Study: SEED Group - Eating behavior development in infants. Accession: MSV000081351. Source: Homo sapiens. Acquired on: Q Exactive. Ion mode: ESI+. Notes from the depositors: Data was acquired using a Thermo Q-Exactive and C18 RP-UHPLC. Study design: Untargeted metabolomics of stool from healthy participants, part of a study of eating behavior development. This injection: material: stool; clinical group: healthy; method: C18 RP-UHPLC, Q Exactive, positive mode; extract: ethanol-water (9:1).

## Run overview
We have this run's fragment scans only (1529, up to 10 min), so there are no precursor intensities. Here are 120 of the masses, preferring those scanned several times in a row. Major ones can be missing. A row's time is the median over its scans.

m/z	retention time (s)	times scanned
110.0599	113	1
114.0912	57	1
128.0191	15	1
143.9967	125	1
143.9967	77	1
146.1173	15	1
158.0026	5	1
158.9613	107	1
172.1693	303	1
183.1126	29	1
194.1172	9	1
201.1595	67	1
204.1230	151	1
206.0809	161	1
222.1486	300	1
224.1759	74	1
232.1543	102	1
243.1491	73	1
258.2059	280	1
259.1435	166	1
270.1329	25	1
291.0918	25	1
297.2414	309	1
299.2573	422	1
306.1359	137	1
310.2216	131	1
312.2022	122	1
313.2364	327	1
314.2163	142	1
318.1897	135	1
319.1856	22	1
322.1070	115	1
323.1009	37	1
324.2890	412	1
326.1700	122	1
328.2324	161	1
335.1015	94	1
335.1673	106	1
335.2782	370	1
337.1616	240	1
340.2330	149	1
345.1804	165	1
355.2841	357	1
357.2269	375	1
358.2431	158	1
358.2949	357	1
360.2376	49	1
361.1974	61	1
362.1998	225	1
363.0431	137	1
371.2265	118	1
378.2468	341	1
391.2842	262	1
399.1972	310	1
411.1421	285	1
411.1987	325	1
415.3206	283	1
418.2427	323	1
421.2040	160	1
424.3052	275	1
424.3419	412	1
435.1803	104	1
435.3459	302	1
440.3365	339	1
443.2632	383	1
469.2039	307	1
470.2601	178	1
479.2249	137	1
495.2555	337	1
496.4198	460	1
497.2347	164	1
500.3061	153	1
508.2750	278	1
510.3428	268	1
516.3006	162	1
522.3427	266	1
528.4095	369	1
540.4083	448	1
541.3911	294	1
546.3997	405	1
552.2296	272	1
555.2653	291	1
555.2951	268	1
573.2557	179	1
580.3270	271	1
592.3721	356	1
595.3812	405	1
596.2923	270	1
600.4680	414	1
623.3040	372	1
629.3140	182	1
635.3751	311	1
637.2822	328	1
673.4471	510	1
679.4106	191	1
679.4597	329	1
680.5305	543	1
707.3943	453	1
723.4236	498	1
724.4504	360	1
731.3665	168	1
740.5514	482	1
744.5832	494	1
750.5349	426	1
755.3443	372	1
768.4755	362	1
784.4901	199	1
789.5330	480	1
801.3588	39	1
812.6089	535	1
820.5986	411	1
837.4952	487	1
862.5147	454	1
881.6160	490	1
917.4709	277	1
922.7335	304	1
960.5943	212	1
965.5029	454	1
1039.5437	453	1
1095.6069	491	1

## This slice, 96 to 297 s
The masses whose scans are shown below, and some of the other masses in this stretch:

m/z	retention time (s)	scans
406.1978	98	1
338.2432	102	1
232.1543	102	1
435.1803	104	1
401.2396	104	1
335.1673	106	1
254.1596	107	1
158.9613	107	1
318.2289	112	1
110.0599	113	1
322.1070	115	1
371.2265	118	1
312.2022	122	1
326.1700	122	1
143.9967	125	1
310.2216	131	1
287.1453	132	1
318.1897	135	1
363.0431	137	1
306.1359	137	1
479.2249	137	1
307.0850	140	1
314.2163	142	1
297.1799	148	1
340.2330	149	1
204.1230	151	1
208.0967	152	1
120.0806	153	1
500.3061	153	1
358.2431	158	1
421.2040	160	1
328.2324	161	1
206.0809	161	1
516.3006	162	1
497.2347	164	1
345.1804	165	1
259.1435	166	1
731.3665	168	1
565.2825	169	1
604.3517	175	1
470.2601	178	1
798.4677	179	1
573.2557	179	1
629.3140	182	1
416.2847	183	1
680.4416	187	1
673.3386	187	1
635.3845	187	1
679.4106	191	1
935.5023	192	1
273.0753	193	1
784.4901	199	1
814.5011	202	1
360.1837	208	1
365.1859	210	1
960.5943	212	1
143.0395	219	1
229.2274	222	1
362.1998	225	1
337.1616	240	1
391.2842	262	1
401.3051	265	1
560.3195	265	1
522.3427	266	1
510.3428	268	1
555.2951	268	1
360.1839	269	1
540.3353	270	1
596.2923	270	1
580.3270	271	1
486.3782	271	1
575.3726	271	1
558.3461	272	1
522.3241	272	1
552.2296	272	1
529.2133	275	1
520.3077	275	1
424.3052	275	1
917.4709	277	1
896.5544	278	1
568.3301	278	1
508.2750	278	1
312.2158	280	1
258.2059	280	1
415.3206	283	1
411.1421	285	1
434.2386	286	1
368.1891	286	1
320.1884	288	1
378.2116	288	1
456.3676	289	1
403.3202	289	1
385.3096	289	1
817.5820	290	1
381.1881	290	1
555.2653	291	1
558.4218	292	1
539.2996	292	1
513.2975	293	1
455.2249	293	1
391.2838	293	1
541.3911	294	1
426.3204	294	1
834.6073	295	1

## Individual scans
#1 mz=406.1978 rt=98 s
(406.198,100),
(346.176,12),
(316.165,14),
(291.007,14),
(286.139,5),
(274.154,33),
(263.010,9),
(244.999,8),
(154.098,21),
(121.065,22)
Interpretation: Neutral losses: C2H4O2 to 346.176. Fragments with one fitting formula: 121.065 C8H9O+. No formula scored well. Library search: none.

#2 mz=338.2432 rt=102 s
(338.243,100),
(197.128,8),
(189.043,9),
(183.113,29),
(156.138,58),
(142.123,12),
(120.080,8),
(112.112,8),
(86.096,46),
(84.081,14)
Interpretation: Ion formula probably C18H32N3O3+.
Peak formulas, by exact mass:
84.081 C5H10N+
86.096 C5H12N+
112.112 C7H14N+
120.080 C8H10N+
142.123 C8H16NO+
156.138 C9H18NO+
183.113 C9H15N2O2+
197.128 C10H17N2O2+
338.243 C18H32N3O3+ (precursor)

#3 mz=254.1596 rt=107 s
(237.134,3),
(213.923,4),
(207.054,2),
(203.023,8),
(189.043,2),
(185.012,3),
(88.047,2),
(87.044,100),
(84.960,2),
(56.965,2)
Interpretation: C10H24NO6+; most likely C10H20O6 as [M+NH4]+. No structure assigned.
Chance of each structure for C10H20O6 [M+NH4]+:
2-[2-[2-(2-hydroxyethoxy)ethoxy]ethoxy]ethyl acetate, CC(=O)OCCOCCOCCOCCO (in silico) (0.16)
1,4,7,10,13-pentaoxacyclopentadecan-2-ol, OC1COCCOCCOCCOCCO1 (0.04)
none of these (0.80)
Peak formulas, by exact mass:
87.044 C4H7O2+

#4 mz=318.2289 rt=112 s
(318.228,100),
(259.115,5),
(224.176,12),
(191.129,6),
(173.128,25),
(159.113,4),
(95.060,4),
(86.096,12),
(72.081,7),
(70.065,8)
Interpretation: Fragments with one fitting formula: 95.060 C5H7N2+, 86.096 C5H12N+, 72.081 C4H10N+, 70.065 C4H8N+. Possible markers: 86.096 (leucine or isoleucine immonium), 70.065 (proline immonium). No formula scored well. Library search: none.

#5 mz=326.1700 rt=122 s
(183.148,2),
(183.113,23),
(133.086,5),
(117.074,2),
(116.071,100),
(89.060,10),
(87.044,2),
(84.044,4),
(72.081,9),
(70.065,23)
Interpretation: Ion formula C15H24N3O5+; adduct and structure open. Class: Carboxylic acids and derivatives.
Chance of each structure:
Glu-Val-Pro, CC(C)C(NC(=O)C(N)CCC(=O)O)C(=O)N1CCCC1C(=O)O as [M+H-H2O]+ (0.10)
CC(C)C(NC(=O)C1CCC(=O)N1)C(=O)N1CCCC1C(=O)O as [M+H]+ (in silico) (0.07)
none of these (0.83)
Peak formulas, by exact mass:
70.065 C4H8N+
72.081 C4H10N+
89.060 C4H9O2+
116.071 C5H10NO2+
183.113 C9H15N2O2+

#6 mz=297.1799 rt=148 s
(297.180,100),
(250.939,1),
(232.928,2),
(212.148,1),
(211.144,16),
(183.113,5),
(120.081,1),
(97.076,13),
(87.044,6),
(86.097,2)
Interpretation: Ion formula probably C15H25N2O4+.
Peak formulas, by exact mass:
86.097 C5H12N+
87.044 C4H7O2+
97.076 C5H9N2+
120.081 C8H10N+
183.113 C9H15N2O2+
211.144 C11H19N2O2+ (loss of C4H6O2)
297.180 C15H25N2O4+ (precursor)

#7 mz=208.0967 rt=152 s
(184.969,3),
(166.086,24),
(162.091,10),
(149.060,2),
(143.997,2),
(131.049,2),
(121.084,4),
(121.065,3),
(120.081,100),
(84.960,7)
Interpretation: Putatively N-acetylphenylalanine (C11H13NO3, [M+H]+): CC(=O)NC(Cc1ccccc1)C(=O)O. Class: Organic acids and derivatives / Carboxylic acids and derivatives.
Peak formulas, by exact mass:
120.081 C8H10N+ phenylalanine immonium
131.049 C9H7O+ (loss of C2H7NO2)
149.060 C9H9O2+ (loss of C2H5NO)
162.091 C10H12NO+ (loss of CH2O2)
166.086 C9H12NO2+ (loss of C2H2O)

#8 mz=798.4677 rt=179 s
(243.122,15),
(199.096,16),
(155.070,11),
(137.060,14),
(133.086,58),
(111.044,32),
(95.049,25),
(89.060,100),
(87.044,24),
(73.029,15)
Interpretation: Fragments with one fitting formula: 111.044 C6H7O2+, 95.049 C6H7O+, 89.060 C4H9O2+, 87.044 C4H7O2+, 73.029 C3H5O2+. Possible markers: 89.060 (polyethylene glycol unit). No formula scored well. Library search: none.

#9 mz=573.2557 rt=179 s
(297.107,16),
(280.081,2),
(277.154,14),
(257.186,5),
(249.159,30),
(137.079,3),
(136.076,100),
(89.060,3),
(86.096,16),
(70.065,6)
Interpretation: Ion formula C28H37N4O9+; adduct and structure open. Class: Polypeptides.
Peak formulas, by exact mass:
70.065 C4H8N+
86.096 C5H12N+
136.076 C8H10NO+
249.159 C14H21N2O2+
257.186 C13H25N2O3+
277.154 C15H21N2O3+
297.107 C13H17N2O6+

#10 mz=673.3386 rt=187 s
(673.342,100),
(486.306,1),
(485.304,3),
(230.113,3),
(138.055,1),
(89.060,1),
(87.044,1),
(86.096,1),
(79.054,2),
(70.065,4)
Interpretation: Fragments with one fitting formula: 138.055 C7H8NO2+, 89.060 C4H9O2+, 87.044 C4H7O2+, 86.096 C5H12N+, 79.054 C6H7+, 70.065 C4H8N+. Possible markers: 89.060 (polyethylene glycol unit), 86.096 (leucine or isoleucine immonium), 70.065 (proline immonium). No formula scored well. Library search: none.

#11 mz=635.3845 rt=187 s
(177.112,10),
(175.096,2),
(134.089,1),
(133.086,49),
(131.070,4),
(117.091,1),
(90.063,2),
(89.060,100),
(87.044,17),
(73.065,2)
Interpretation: [M+H]+ of C28H58O15, probably HO-PEG14-OH, OCCOCCOCCOCCOCCOCCOCCOCCOCCOCCOCCOCCOCCOCCO. Class: Organooxygen compounds.
Chance of each structure for C28H58O15 [M+H]+:
HO-PEG14-OH, OCCOCCOCCOCCOCCOCCOCCOCCOCCOCCOCCOCCOCCOCCO (0.83)
none of these (0.17)
Peak formulas, by exact mass:
87.044 C4H7O2+
89.060 C4H9O2+
177.112 C8H17O4+

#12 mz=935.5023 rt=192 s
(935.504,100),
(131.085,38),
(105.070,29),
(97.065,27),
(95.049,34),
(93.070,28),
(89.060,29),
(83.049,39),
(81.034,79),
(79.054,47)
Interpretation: C40H80NaO22+; most likely C20H40O11 as [2M+Na]+. No structure assigned. Another ion of the same compound would help confirm this.
Peak formulas, by exact mass:
79.054 C6H7+
81.034 C5H5O+
83.049 C5H7O+
89.060 C4H9O2+
93.070 C7H9+
95.049 C6H7O+
97.065 C6H9O+
105.070 C8H9+
131.085 C10H11+
935.504 C40H80NaO22+ (precursor)

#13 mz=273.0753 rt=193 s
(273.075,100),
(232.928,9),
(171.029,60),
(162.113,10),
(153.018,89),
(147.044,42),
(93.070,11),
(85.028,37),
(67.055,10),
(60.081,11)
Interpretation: C15H13O5+; most likely C15H12O5 as [M+H]+. No structure assigned.
Chance of each structure for C15H12O5 [M+H]+:
O=C1CC(=O)C(C(=O)C=Cc2ccc(O)cc2)C(=O)C1 (0.09)
naringenin, O=C1CC(c2ccc(O)cc2)Oc2cc(O)cc(O)c21 (0.08)
Cc1cc(O)c(C(=O)C=Cc2ccc(O)cc2)c(=O)o1 (0.07)
none of these (0.76)
Peak formulas, by exact mass:
67.055 C5H7+
85.028 C4H5O2+
93.070 C7H9+
147.044 C9H7O2+
153.018 C7H5O4+
171.029 C7H7O5+
273.075 C15H13O5+ (precursor)

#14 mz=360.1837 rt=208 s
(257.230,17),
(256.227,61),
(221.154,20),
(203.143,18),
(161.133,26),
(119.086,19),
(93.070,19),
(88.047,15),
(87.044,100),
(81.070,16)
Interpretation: C17H30NO5S+; most likely C17H29NO5S as [M+H]+. No structure assigned.
Peak formulas, by exact mass:
81.070 C6H9+
87.044 C4H7O2+
93.070 C7H9+
119.086 C9H11+
161.133 C12H17+
203.143 C14H19O+
221.154 C14H21O2+
256.227 C15H30NO2+

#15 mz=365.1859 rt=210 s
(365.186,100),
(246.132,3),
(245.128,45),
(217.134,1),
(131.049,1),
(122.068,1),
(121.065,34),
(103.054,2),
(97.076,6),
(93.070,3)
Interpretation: Ion formula probably C22H25N2O3+. Another ion of the same compound would help confirm this.
Peak formulas, by exact mass:
93.070 C7H9+
97.076 C5H9N2+
103.054 C8H7+
121.065 C8H9O+
245.128 C14H17N2O2+
365.186 C22H25N2O3+ (precursor)

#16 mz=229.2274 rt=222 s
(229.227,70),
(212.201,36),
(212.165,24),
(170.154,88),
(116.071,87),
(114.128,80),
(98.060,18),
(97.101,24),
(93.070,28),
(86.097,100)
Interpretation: C13H29N2O+; most likely C13H28N2O as [M+H]+. No structure assigned.
Peak formulas, by exact mass:
86.097 C5H12N+
93.070 C7H9+
97.101 C7H13+
98.060 C5H8NO+
114.128 C7H16N+
170.154 C10H20NO+ (loss of C3H9N)
212.201 C13H26NO+ (loss of NH3)
229.227 C13H29N2O+ (precursor)

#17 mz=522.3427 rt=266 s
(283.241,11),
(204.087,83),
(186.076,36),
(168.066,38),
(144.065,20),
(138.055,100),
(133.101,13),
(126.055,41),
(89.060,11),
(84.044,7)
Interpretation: Ion formula C29H48NO7+; adduct and structure open.
Peak formulas, by exact mass:
84.044 C4H6NO+
126.055 C6H8NO2+
138.055 C7H8NO2+
144.065 C6H10NO3+
168.066 C8H10NO3+
186.076 C8H12NO4+
204.087 C8H14NO5+
283.241 C21H31+

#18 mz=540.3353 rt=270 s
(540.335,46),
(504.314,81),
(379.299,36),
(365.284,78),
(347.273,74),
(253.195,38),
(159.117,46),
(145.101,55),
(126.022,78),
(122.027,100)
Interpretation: Ion formula probably C29H50NO6S+.
Peak formulas, by exact mass:
122.027 C3H8NO2S+
126.022 C2H8NO3S+
145.101 C11H13+
159.117 C12H15+
253.195 C19H25+
347.273 C26H35+
365.284 C26H37O+
379.299 C27H39O+
504.314 C29H46NO4S+ (loss of 2 H2O)
540.335 C29H50NO6S+ (precursor)

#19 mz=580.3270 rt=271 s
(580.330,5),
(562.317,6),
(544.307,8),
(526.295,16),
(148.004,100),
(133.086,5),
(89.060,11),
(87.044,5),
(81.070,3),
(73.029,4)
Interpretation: C29H51NNaO7S+; most likely C29H51NO7S as [M+Na]+. No structure assigned. Class: Steroids and steroid derivatives.
Peak formulas, by exact mass:
87.044 C4H7O2+
562.317 C29H49NNaO6S+ (loss of H2O)
580.330 C29H51NNaO7S+ (precursor)

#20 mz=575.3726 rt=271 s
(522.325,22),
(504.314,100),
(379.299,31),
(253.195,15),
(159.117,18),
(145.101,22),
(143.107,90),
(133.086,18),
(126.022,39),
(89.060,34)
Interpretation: Comes out with scan 19, and the two masses fit one molecule, C29H51NO7S, as [M+Na]+ there and [M+NH4]+ here. Tentatively CC(CCCC(C)C1CCC2C3C(O)CC4CC(O)CCC4(C)C3CC(O)C12C)C(=O)NCCS(=O)(=O)O or a related isomer (C29H51NO7S, [M+NH4]+). Class: Steroids and steroid derivatives.
Chance of each structure for C29H51NO7S [M+NH4]+:
CC(CCCC(C)C1CCC2C3C(O)CC4CC(O)CCC4(C)C3CC(O)C12C)C(=O)NCCS(=O)(=O)O (0.22)
CC(CCCC(C)C1CCC2C3C(O)CC4CC(O)CC(O)C4(C)C3CCC12C)C(=O)NCCS(=O)(=O)O (0.04)
none of these (0.74)
Peak formulas, by exact mass:
126.022 C2H8NO3S+
143.107 C8H15O2+
145.101 C11H13+
159.117 C12H15+
253.195 C19H25+
504.314 C29H46NO4S+
522.325 C29H48NO5S+ (loss of 2 H2O + NH3)

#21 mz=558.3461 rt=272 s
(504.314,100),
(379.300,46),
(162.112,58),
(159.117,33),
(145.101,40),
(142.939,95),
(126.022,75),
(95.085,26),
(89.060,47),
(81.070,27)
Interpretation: Appears at about the same time as scan 20, and the two masses fit one molecule, C29H51NO7S, as [M+NH4]+ there and [M+H]+ here. That would make the ion C29H52NO7S+.
Peak formulas, by exact mass:
81.070 C6H9+
95.085 C7H11+
126.022 C2H8NO3S+
145.101 C11H13+
159.117 C12H15+
162.112 C7H16NO3+
379.300 C27H39O+
504.314 C29H46NO4S+ (loss of 3 H2O)

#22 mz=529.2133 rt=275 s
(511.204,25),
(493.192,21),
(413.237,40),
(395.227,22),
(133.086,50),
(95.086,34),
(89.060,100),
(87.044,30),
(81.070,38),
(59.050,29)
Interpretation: Formula only (level 4): ion C21H37O15+; adduct uncertain.
Peak formulas, by exact mass:
59.050 C3H7O+
81.070 C6H9+
87.044 C4H7O2+
89.060 C4H9O2+
95.086 C7H11+
395.227 C18H35O9+
413.237 C18H37O10+
493.192 C21H33O13+ (loss of 2 H2O)
511.204 C21H35O14+ (loss of H2O)

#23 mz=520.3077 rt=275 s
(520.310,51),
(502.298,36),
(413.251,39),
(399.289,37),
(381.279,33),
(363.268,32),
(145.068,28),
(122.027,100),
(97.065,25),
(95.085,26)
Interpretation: Ion formula probably C29H46NO5S+.
Peak formulas, by exact mass:
95.085 C7H11+
97.065 C6H9O+
122.027 C3H8NO2S+
145.068 C7H13OS+
363.268 C26H35O+
381.279 C26H37O2+
399.289 C26H39O3+
413.251 C26H37O2S+
502.298 C29H44NO4S+ (loss of H2O)
520.310 C29H46NO5S+ (precursor)

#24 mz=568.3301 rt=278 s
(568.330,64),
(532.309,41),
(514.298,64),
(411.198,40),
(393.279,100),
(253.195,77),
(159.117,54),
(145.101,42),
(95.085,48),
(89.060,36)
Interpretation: Ion formula C30H50NO7S+; adduct and structure open.
Peak formulas, by exact mass:
95.085 C7H11+
145.101 C11H13+
159.117 C12H15+
253.195 C19H25+
393.279 C27H37O2+
514.298 C30H44NO4S+ (loss of 3 H2O)
532.309 C30H46NO5S+ (loss of 2 H2O)
568.330 C30H50NO7S+ (precursor)

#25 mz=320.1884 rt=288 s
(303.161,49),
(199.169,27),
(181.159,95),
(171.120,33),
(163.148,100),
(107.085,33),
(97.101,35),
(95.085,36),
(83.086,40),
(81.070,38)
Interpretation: Ion formula C15H30NO4S+; adduct and structure open. Class: Carboxylic acids and derivatives.
Peak formulas, by exact mass:
81.070 C6H9+
83.086 C6H11+
95.085 C7H11+
97.101 C7H13+
107.085 C8H11+
163.148 C12H19+
171.120 C10H19S+
181.159 C12H21O+
199.169 C12H23O2+
303.161 C15H27O4S+ (loss of NH3)

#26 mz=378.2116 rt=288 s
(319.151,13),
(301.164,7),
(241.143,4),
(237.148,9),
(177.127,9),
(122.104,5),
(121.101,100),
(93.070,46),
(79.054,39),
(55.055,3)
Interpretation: C17H32NO8+; most likely C17H28O8 as [M+NH4]+. No structure assigned. Class: Carboxylic acids and derivatives.
Chance of each structure for C17H28O8 [M+NH4]+:
4,6,8-triacetyloxynonan-2-yl acetate, CC(=O)OC(C)CC(CC(CC(C)OC(C)=O)OC(C)=O)OC(C)=O (0.21)
[5-acetyloxy-3,3-bis(2-acetyloxyethyl)pentyl] acetate, CC(=O)OCCC(CCOC(C)=O)(CCOC(C)=O)CCOC(C)=O (0.14)
[(2R,3R,4R,5S)-3,4,5-triacetyloxynonan-2-yl] acetate, CCCCC(OC(C)=O)C(OC(C)=O)C(OC(C)=O)C(C)OC(C)=O (0.06)
none of these (0.59)
Peak formulas, by exact mass:
79.054 C6H7+
93.070 C7H9+
121.101 C9H13+
177.127 C12H17O+
237.148 C14H21O3+
301.164 C15H25O6+ (loss of C2H7NO2)

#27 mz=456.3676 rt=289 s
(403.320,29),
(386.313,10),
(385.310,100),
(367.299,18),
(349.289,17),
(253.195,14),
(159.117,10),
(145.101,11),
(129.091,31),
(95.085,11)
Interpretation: Tentatively CC(O)C(O)CCC(C)C1CCC2C3C(O)CC4CC(O)CCC4(C)C3CC(O)C12C or a related isomer (C26H46O5, [M+NH4]+). Class: Steroids and steroid derivatives.
Chance of each structure for C26H46O5 [M+NH4]+:
CC(O)C(O)CCC(C)C1CCC2C3C(O)CC4CC(O)CCC4(C)C3CC(O)C12C (0.22)
CC(CCC(O)CCO)C1CCC2C3C(O)CC4CC(O)CCC4(C)C3CC(O)C12C (0.13)
none of these (0.65)
Peak formulas, by exact mass:
95.085 C7H11+
129.091 C7H13O2+
145.101 C11H13+
159.117 C12H15+
367.299 C26H39O+
385.310 C26H41O2+
403.320 C26H43O3+ (loss of 2 H2O + NH3)

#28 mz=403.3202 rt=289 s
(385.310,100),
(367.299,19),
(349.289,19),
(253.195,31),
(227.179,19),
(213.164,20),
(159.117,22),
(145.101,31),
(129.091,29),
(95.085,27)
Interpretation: Appears at about the same time as scan 27, and together they fit one molecule, C26H46O5, as [M+NH4]+ there and [M+H-2H2O]+ here. The ion is then C26H43O3+.
Peak formulas, by exact mass:
95.085 C7H11+
129.091 C7H13O2+
145.101 C11H13+
159.117 C12H15+
213.164 C16H21+
227.179 C17H23+
349.289 C26H37+ (loss of 3 H2O)
367.299 C26H39O+ (loss of 2 H2O)
385.310 C26H41O2+ (loss of H2O)

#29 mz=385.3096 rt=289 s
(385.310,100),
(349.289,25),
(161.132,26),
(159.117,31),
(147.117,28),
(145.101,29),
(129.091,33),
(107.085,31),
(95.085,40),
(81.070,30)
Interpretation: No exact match. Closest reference: 24-oxocholesterol (LMST01010133), CC(C)C(=O)CCC(C)C1CCC2C3CC=C4CC(O)CCC4(C)C3CCC12C ([M+H-H2O]+ 383.3308), shifted by +1.9793 (+O -CH2). 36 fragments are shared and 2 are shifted. Ion formula C26H41O2+. The link is tentative.
Peak formulas, by exact mass:
81.070 C6H9+
95.085 C7H11+
107.085 C8H11+
129.091 C7H13O2+
145.101 C11H13+
147.117 C11H15+
159.117 C12H15+
161.132 C12H17+
385.310 C26H41O2+ (precursor)

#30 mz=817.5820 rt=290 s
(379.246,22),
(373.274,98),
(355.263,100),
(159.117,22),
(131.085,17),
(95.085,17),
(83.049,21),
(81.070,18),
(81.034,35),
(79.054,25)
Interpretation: Ion formula probably C48H81O10+.
Peak formulas, by exact mass:
79.054 C6H7+
81.034 C5H5O+
81.070 C6H9+
83.049 C5H7O+
95.085 C7H11+
131.085 C10H11+
159.117 C12H15+
355.263 C24H35O2+
373.274 C24H37O3+
379.246 C22H35O5+

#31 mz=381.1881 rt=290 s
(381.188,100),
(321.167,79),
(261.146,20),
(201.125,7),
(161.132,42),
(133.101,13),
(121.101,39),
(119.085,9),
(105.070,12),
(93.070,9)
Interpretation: C18H30NaO7+; most likely C18H30O7 as [M+Na]+. No structure assigned.
Peak formulas, by exact mass:
93.070 C7H9+
105.070 C8H9+
119.085 C9H11+
121.101 C9H13+
161.132 C12H17+
201.125 C12H18NaO+
261.146 C14H22NaO3+
321.167 C16H26NaO5+ (loss of C2H4O2)
381.188 C18H30NaO7+ (precursor)

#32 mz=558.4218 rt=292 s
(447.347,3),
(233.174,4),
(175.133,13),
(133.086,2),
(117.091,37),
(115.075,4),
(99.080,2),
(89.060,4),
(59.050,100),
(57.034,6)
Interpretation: Best structure, with high confidence: PPG (9), CC(O)COC(C)COC(C)COC(C)COC(C)COC(C)COC(C)COC(C)COC(C)CO (C27H56O10, [M+NH4]+). Class: Organooxygen compounds.
Chance of each structure for C27H56O10 [M+NH4]+:
PPG (9), CC(O)COC(C)COC(C)COC(C)COC(C)COC(C)COC(C)COC(C)COC(C)CO (0.97)
none of these (0.03)
Peak formulas, by exact mass:
57.034 C3H5O+
59.050 C3H7O+
117.091 C6H13O2+
175.133 C9H19O3+

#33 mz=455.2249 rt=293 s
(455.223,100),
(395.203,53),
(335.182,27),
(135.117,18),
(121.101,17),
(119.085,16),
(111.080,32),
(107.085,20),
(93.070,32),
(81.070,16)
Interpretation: C21H36NaO9+; most likely C21H36O9 as [M+Na]+. No structure assigned. Class: Carboxylic acids and derivatives.
Peak formulas, by exact mass:
81.070 C6H9+
93.070 C7H9+
107.085 C8H11+
111.080 C7H11O+
119.085 C9H11+
121.101 C9H13+
135.117 C10H15+
335.182 C17H28NaO5+
395.203 C19H32NaO7+ (loss of C2H4O2)
455.223 C21H36NaO9+ (precursor)

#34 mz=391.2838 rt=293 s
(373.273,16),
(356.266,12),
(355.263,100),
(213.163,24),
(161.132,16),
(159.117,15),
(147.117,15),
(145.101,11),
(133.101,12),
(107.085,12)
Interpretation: C24H40O5, seen as [M+H-H2O]+. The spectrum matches cholic acid, CC(CCC(=O)O)C1CCC2C3C(O)CC4CC(O)CCC4(C)C3CC(O)C12C (MSI level 2). Could also be CC(CCC(=O)O)C1CCC2(O)C3C(O)CC4CC(O)CCC4(C)C3CCC12C.
Peak formulas, by exact mass:
107.085 C8H11+
145.101 C11H13+
147.117 C11H15+
159.117 C12H15+
161.132 C12H17+
213.163 C16H21+
355.263 C24H35O2+ (loss of 2 H2O)
373.273 C24H37O3+ (loss of H2O)

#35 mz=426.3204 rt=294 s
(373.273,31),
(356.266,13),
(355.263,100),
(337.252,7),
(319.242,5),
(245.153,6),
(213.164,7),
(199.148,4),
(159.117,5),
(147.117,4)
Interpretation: Elutes with scan 34, and the two masses fit one molecule, C24H40O5, as [M+H-H2O]+ there and [M+NH4]+ here. C24H40O5, seen as [M+NH4]+. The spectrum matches cholic acid, CC(CCC(=O)O)C1CCC2C3C(O)CC4CC(O)CCC4(C)C3CC(O)C12C (MSI level 2).
Peak formulas, by exact mass:
147.117 C11H15+
159.117 C12H15+
199.148 C15H19+
213.164 C16H21+
337.252 C24H33O+
355.263 C24H35O2+
373.273 C24H37O3+ (loss of 2 H2O + NH3)

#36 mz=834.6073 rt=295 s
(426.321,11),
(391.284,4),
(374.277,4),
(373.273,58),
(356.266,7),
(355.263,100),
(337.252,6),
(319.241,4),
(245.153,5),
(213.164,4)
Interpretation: Elutes with scan 34, and the two masses fit one molecule, C24H40O5, as [M+H-H2O]+ there and [2M+NH4]+ here. The ion is then C48H84NO10+.
Peak formulas, by exact mass:
213.164 C16H21+
245.153 C16H21O2+
337.252 C24H33O+
355.263 C24H35O2+
373.273 C24H37O3+
426.321 C24H44NO5+

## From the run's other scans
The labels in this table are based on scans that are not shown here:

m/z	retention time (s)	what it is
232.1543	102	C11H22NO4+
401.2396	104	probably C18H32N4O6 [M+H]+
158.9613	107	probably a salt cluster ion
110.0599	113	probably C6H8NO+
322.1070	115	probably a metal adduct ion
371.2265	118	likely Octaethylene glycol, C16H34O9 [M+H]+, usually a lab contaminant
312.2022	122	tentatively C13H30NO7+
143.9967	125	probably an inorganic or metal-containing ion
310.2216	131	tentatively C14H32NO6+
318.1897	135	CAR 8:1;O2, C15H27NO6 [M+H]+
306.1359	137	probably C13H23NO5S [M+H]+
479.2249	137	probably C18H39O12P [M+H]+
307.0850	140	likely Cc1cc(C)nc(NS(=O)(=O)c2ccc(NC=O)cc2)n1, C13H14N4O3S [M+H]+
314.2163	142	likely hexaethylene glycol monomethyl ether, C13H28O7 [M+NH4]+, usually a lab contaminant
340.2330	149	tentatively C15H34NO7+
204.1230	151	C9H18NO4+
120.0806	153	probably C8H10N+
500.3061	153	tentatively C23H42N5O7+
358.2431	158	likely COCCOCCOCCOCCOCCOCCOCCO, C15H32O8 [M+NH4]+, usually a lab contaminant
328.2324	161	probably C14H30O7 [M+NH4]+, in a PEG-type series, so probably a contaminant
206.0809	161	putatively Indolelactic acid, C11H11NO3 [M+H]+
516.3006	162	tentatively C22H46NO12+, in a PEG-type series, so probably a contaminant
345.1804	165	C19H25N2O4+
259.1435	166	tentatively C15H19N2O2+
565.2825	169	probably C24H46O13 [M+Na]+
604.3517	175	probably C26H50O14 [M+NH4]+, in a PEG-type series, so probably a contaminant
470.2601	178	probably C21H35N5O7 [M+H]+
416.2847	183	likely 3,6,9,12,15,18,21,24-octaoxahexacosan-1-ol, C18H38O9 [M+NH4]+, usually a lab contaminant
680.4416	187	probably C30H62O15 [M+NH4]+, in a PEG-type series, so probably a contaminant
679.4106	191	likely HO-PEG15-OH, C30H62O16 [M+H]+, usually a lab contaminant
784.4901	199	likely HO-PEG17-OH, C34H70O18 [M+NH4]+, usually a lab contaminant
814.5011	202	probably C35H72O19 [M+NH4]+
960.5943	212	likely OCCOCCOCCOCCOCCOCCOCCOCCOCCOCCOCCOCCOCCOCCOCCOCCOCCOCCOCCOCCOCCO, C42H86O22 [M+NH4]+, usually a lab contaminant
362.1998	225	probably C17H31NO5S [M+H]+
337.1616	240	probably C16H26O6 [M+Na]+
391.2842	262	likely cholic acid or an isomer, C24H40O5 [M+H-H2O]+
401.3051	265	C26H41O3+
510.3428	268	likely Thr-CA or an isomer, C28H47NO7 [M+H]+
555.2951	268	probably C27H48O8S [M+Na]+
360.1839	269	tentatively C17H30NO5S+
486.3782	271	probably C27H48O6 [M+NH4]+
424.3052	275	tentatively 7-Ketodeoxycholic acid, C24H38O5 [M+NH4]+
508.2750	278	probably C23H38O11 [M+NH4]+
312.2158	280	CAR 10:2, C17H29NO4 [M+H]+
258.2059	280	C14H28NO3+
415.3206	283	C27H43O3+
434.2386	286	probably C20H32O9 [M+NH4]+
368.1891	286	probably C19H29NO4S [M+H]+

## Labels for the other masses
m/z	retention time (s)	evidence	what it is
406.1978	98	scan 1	not assigned
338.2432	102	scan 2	tentatively C18H32N3O3+
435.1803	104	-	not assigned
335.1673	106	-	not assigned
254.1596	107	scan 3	probably C10H20O6 [M+NH4]+
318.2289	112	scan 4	not assigned
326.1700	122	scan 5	C15H24N3O5+
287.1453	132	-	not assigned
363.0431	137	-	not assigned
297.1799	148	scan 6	tentatively C15H25N2O4+
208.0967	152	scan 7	putatively N-acetylphenylalanine, C11H13NO3 [M+H]+
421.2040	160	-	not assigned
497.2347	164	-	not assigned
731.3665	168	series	likely an ethoxylated polymer, in a series 44.026 Da apart in neutral mass
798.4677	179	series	likely an ethoxylated polymer, in a series 44.026 Da apart in neutral mass
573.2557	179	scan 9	C28H37N4O9+
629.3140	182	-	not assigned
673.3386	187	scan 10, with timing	probably [M+K]+ of the molecule that gives 635.3845 (likely HO-PEG14-OH), usually a lab contaminant
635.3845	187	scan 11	likely HO-PEG14-OH, C28H58O15 [M+H]+, usually a lab contaminant
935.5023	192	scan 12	probably C20H40O11 [2M+Na]+
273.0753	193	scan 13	probably C15H12O5 [M+H]+
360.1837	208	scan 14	probably C17H29NO5S [M+H]+
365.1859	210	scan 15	tentatively C22H25N2O3+
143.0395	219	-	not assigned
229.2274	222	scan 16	probably C13H28N2O [M+H]+
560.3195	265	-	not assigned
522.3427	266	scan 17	C29H48NO7+
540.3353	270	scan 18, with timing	probably [M+H-H2O]+ of the molecule that gives 575.3726 (C29H51NO7S)
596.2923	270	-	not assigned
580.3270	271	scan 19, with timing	probably [M+Na]+ of the molecule that gives 575.3726 (C29H51NO7S)
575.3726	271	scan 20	tentatively CC(CCCC(C)C1CCC2C3C(O)CC4CC(O)CCC4(C)C3CC(O)C12C)C(=O)NCCS(=O)(=O)O or an isomer, C29H51NO7S [M+NH4]+
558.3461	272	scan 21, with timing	probably [M+H]+ of the molecule that gives 575.3726 (C29H51NO7S)
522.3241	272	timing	probably [M+H-2H2O]+ of the molecule that gives 575.3726 (C29H51NO7S)
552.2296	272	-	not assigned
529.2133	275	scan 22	C21H37O15+
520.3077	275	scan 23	tentatively C29H46NO5S+
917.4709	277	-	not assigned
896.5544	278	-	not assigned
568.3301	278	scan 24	C30H50NO7S+
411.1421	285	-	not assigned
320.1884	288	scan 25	C15H30NO4S+
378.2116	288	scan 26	probably C17H28O8 [M+NH4]+
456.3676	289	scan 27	tentatively CC(O)C(O)CCC(C)C1CCC2C3C(O)CC4CC(O)CCC4(C)C3CC(O)C12C or an isomer, C26H46O5 [M+NH4]+
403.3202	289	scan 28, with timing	probably [M+H-2H2O]+ of the molecule that gives 456.3676 (C26H46O5)
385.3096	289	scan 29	C26H41O2+
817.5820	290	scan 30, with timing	probably [2M+H]+ of the molecule that gives 426.3204 (putatively cholic acid)
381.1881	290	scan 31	probably C18H30O7 [M+Na]+
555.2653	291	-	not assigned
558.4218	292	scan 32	PPG (9), C27H56O10 [M+NH4]+, usually a lab contaminant
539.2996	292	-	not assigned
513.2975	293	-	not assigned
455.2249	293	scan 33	probably C21H36O9 [M+Na]+
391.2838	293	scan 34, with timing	probably [M+H-H2O]+ of the molecule that gives 426.3204 (putatively cholic acid)
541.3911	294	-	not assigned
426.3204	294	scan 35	putatively cholic acid, C24H40O5 [M+NH4]+
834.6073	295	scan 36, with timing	probably [2M+NH4]+ of the molecule that gives 426.3204 (putatively cholic acid)

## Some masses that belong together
- At 187 s, 2 masses probably come from one molecule, likely HO-PEG14-OH (C28H58O15), usually a lab contaminant: 635.3845 [M+H]+ and 673.3386 [M+K]+.
- At 271 s, 5 masses probably come from one molecule, tentatively CC(CCCC(C)C1CCC2C3C(O)CC4CC(O)CCC4(C)C3CC(O)C12C)C(=O)NCCS(=O)(=O)O or an isomer (C29H51NO7S): 575.3726 [M+NH4]+, 558.3461 [M+H]+, 580.3270 [M+Na]+, 540.3353 [M+H-H2O]+ and 522.3241 [M+H-2H2O]+.
- At 289 s, 2 masses probably come from one molecule, tentatively CC(O)C(O)CCC(C)C1CCC2C3C(O)CC4CC(O)CCC4(C)C3CC(O)C12C or an isomer (C26H46O5): 456.3676 [M+NH4]+ and 403.3202 [M+H-2H2O]+.
- At 294 s, 4 masses probably come from one molecule, putatively cholic acid (C24H40O5): 426.3204 [M+NH4]+, 391.2838 [M+H-H2O]+, 817.5820 [2M+H]+ and 834.6073 [2M+NH4]+.